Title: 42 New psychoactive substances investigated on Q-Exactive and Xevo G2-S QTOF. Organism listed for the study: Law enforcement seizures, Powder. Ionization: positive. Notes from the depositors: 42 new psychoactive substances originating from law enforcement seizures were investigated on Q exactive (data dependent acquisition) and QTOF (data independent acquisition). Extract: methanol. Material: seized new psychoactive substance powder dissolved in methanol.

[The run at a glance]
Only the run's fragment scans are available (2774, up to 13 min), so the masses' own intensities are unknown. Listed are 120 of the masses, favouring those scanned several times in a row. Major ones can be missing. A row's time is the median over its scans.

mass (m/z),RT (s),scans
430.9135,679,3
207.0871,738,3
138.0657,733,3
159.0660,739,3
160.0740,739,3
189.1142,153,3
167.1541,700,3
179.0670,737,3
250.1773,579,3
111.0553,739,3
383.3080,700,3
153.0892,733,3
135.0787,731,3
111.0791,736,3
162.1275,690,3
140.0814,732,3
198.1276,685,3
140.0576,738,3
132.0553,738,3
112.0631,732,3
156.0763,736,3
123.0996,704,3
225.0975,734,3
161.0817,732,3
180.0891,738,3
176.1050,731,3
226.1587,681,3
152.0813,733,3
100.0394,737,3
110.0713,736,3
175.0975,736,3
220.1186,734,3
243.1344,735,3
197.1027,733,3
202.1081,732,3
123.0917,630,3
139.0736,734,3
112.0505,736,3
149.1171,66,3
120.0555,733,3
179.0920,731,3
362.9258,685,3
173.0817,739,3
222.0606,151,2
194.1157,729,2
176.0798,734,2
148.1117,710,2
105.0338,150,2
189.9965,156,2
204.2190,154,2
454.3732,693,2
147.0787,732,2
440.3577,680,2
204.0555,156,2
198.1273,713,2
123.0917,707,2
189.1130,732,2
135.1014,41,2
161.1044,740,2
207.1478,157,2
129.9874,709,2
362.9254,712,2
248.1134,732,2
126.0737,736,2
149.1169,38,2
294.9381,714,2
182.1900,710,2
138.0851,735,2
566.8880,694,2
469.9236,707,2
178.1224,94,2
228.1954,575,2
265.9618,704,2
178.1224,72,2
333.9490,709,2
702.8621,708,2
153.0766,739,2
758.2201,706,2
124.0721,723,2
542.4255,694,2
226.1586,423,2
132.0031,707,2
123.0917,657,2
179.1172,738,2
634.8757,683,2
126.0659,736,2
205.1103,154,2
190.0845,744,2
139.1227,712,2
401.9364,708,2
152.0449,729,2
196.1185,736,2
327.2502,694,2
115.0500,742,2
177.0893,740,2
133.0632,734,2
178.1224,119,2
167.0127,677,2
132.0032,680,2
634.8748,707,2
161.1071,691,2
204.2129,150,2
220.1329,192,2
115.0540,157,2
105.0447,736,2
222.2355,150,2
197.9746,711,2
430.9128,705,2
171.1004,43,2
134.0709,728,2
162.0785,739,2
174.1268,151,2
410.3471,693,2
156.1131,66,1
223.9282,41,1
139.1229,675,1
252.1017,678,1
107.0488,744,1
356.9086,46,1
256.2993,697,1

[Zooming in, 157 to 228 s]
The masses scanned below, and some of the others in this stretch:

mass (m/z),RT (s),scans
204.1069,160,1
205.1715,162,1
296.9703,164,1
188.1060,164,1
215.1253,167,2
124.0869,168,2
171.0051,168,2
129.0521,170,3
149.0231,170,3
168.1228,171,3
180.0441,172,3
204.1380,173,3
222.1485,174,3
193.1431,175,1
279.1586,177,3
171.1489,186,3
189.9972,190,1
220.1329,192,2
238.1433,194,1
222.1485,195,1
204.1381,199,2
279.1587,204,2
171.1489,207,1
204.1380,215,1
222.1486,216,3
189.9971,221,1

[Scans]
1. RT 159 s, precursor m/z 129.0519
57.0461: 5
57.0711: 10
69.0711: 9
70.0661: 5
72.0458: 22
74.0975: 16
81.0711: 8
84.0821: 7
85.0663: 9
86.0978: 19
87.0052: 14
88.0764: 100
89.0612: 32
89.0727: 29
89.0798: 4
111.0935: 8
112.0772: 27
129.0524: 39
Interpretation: Losses from the precursor: C3H6 to 87.0052. By mass alone: 89.0612 C4H9O2+, 57.0711 C4H9+. Possible markers: 89.0612 (polyethylene glycol unit).

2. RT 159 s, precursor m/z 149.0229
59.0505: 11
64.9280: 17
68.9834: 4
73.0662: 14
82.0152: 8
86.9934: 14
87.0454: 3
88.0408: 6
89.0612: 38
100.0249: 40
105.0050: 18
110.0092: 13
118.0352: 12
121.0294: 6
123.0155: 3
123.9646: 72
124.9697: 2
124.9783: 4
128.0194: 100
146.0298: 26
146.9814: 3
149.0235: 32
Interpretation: Ion formula probably C8H5O3+. The call may need more than this one scan. Some main peaks are unassigned, so the spectrum may be mixed.

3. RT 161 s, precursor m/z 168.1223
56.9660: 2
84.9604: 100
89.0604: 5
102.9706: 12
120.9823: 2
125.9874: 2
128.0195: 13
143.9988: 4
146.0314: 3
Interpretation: Composition C6H18NO4+; not identified further. Some main peaks are unassigned, so the spectrum may be mixed.

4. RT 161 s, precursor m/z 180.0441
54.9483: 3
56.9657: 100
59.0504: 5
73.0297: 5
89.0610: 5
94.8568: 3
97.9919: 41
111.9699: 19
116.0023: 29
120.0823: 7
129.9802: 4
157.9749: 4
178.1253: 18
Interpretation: Likely calcium adduct ion: CaC6H10N3O+. Estimated probability 0.62.

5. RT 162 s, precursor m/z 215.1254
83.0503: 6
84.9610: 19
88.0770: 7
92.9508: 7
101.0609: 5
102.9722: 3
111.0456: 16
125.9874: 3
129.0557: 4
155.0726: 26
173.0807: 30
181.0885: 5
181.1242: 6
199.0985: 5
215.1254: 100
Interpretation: Not annotated.

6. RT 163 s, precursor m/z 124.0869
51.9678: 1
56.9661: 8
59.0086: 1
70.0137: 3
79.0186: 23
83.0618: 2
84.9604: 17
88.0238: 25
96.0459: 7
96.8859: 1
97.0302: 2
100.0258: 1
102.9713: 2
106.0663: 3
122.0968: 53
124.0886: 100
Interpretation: Ion formula probably C6H10N3+.

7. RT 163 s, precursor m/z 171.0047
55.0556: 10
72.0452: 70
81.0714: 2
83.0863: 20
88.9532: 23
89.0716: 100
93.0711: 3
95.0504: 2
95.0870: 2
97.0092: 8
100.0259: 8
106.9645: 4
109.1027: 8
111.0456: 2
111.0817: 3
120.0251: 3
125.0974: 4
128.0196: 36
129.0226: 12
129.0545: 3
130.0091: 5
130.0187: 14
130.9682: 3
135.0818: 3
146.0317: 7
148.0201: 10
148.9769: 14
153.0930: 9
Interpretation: No annotation.

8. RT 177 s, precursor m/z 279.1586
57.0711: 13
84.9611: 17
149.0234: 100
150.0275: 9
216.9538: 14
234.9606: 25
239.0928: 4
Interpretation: C16H23O4+; most likely C16H22O4 as [M+H]+. No structure assigned. Estimated probability 1.00.
Peaks:
- m/z 57.0711 C4H9+
- m/z 149.0234 C8H5O3+

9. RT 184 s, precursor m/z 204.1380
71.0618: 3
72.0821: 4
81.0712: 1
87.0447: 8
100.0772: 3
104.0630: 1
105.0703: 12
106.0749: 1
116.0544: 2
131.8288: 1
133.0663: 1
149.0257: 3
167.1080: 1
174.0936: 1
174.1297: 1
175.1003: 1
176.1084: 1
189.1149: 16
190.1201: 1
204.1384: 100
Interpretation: Composition C13H18NO+; not identified further. Estimated probability 0.96.
Peaks:
- m/z 72.0821 C4H10N+
- m/z 100.0772 C5H10NO+
- m/z 105.0703 C8H9+
- m/z 133.0663 C9H9O+
- m/z 174.0936 C11H12NO+
- m/z 174.1297 C12H16N+
- m/z 176.1084 C11H14NO+
- m/z 204.1384 precursor

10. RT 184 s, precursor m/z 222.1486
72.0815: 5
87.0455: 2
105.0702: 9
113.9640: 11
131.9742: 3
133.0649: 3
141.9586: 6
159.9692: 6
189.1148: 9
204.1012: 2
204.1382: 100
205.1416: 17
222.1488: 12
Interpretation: Composition C13H20NO2+; not identified further. Estimated probability 0.99.
Peaks:
- m/z 72.0815 C4H10N+
- m/z 105.0702 C8H9+
- m/z 204.1382 C13H18NO+
- m/z 222.1488 precursor

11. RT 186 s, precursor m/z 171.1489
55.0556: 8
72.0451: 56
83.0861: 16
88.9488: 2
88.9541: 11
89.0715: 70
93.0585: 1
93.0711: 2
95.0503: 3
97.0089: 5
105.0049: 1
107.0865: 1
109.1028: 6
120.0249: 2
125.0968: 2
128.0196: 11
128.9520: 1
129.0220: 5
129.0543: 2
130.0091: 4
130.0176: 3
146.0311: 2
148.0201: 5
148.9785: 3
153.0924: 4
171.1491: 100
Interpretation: C9H19N2O+; most likely C9H18N2O as [M+H]+. No structure assigned. Estimated probability 0.90.
Ranked candidates for C9H18N2O [M+H]+:
- 3-Cyclohexyl-1,1-dimethylurea, CN(C)C(=O)NC1CCCCC1 0.49
- none of these 0.51
Peaks:
- m/z 55.0556 C4H7+
- m/z 72.0451 C3H6NO+
- m/z 83.0861 C6H11+
- m/z 89.0715 C3H9N2O+
- m/z 109.1028 C8H13+
- m/z 171.1491 precursor

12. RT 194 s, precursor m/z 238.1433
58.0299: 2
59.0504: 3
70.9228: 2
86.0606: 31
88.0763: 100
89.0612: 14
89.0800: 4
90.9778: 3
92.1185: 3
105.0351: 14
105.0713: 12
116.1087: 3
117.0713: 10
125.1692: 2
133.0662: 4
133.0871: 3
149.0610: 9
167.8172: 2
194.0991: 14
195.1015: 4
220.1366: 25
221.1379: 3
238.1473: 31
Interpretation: Composition C13H20NO3+; not identified further. Estimated probability 0.99.
Peaks:
- m/z 86.0606 C4H8NO+
- m/z 88.0763 C4H10NO+
- m/z 105.0351 C7H5O+
- m/z 105.0713 C8H9+
- m/z 117.0713 C9H9+
- m/z 133.0662 C9H9O+
- m/z 149.0610 C9H9O2+
- m/z 238.1473 precursor

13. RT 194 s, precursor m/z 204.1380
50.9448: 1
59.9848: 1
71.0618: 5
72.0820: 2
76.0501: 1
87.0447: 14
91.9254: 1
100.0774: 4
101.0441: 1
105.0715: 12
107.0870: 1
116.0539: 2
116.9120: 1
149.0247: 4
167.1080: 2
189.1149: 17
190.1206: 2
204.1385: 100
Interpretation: Composition C13H18NO+; not identified further. Estimated probability 0.96.
Peaks:
- m/z 72.0820 C4H10N+
- m/z 100.0774 C5H10NO+
- m/z 105.0715 C8H9+
- m/z 107.0870 C8H11+
- m/z 204.1385 precursor

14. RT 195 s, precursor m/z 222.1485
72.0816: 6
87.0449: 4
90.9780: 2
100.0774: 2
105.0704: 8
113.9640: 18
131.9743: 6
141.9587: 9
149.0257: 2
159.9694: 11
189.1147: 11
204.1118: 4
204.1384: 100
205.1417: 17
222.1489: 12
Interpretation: Composition C13H20NO2+; not identified further. Estimated probability 0.99.
Peaks:
- m/z 72.0816 C4H10N+
- m/z 87.0449 C4H7O2+
- m/z 105.0704 C8H9+
- m/z 204.1384 C13H18NO+
- m/z 222.1489 precursor

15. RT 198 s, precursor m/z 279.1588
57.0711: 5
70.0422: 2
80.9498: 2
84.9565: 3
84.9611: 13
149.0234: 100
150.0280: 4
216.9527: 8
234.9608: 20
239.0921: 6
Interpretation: C16H23O4+; most likely C16H22O4 as [M+H]+. No structure assigned. Estimated probability 0.99. Likely class: Benzene and substituted derivatives.
Peaks:
- m/z 57.0711 C4H9+
- m/z 149.0234 C8H5O3+

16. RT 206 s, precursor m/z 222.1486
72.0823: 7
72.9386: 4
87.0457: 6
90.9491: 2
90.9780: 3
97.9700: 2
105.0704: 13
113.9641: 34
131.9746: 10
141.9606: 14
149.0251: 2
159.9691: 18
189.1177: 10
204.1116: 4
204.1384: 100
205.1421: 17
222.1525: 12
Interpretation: Composition C13H20NO2+; not identified further. Estimated probability 0.99.
Peaks:
- m/z 72.0823 C4H10N+
- m/z 87.0457 C4H7O2+
- m/z 105.0704 C8H9+
- m/z 204.1384 C13H18NO+

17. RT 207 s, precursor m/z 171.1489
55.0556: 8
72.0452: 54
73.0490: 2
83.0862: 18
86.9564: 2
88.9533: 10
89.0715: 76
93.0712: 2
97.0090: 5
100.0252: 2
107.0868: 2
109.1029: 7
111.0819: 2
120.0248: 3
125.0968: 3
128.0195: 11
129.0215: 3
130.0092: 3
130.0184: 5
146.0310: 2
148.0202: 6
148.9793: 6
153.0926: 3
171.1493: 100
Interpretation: C9H19N2O+; most likely C9H18N2O as [M+H]+. No structure assigned. Estimated probability 0.91.
Ranked candidates for C9H18N2O [M+H]+:
- 3-Cyclohexyl-1,1-dimethylurea, CN(C)C(=O)NC1CCCCC1 0.49
- none of these 0.51
Peaks:
- m/z 55.0556 C4H7+
- m/z 72.0452 C3H6NO+
- m/z 83.0862 C6H11+
- m/z 89.0715 C3H9N2O+
- m/z 109.1029 C8H13+
- m/z 125.0968 C8H13O+
- m/z 171.1493 precursor

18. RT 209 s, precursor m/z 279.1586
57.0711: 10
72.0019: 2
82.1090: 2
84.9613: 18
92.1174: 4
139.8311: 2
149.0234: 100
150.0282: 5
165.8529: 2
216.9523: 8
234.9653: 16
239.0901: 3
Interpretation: C16H23O4+; most likely C16H22O4 as [M+H]+. No structure assigned. Estimated probability 1.00.
Peaks:
- m/z 57.0711 C4H9+
- m/z 149.0234 C8H5O3+

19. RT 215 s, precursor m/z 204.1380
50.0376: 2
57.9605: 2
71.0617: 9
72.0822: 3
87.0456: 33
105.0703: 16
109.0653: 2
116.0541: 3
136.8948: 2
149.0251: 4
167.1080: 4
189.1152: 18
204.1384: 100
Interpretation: Composition C13H18NO+; not identified further.

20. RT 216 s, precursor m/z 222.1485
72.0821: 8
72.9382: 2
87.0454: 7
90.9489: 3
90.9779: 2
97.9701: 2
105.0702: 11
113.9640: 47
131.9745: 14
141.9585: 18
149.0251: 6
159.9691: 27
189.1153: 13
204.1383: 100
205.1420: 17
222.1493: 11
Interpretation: Composition C13H20NO2+; not identified further. Estimated probability 0.94.
Peaks:
- m/z 72.0821 C4H10N+
- m/z 87.0454 C4H7O2+
- m/z 105.0702 C8H9+
- m/z 204.1383 C13H18NO+
- m/z 222.1493 precursor

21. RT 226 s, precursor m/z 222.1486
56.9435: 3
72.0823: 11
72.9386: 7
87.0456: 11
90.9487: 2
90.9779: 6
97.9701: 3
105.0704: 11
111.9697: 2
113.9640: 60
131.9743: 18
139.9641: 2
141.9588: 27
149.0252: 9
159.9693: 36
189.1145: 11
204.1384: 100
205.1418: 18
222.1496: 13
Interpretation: Composition C13H20NO2+; not identified further. Some main peaks are unassigned, so the spectrum may be mixed.

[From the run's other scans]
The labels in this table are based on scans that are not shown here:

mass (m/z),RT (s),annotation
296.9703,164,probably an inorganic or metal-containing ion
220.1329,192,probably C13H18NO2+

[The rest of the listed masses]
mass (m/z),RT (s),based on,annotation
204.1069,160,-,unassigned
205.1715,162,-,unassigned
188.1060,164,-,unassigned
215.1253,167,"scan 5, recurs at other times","unassigned (perhaps background, or a peak's tail)"
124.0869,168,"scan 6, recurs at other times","tentatively C6H10N3+ (perhaps background, or a peak's tail)"
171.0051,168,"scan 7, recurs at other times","unassigned (perhaps background, or a peak's tail)"
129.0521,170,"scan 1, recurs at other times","unassigned (perhaps background, or a peak's tail)"
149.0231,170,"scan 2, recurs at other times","tentatively C8H5O3+ (the spectrum may be mixed) (perhaps background, or a peak's tail)"
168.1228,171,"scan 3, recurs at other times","probably C6H18NO4+ (the spectrum may be mixed) (perhaps background, or a peak's tail)"
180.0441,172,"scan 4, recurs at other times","probably a calcium adduct ion (perhaps background, or a peak's tail)"
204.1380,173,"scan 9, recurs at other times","C13H18NO+ (perhaps background, or a peak's tail)"
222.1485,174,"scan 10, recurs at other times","C13H20NO2+ (perhaps background, or a peak's tail)"
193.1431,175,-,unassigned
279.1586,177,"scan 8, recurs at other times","probably C16H22O4 [M+H]+ (perhaps background, or a peak's tail)"
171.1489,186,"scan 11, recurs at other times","probably C9H18N2O [M+H]+ (perhaps background, or a peak's tail)"
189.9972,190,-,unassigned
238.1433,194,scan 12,C13H20NO3+
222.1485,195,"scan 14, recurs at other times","C13H20NO2+ (perhaps background, or a peak's tail)"
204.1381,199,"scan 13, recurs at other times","C13H18NO+ (perhaps background, or a peak's tail)"
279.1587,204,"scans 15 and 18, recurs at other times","probably C16H22O4 [M+H]+ (perhaps background, or a peak's tail)"
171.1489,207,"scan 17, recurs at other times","probably C9H18N2O [M+H]+ (perhaps background, or a peak's tail)"
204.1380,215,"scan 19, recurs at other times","probably C13H18NO+ (perhaps background, or a peak's tail)"
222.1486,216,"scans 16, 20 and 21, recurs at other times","C13H20NO2+ (perhaps background, or a peak's tail)"
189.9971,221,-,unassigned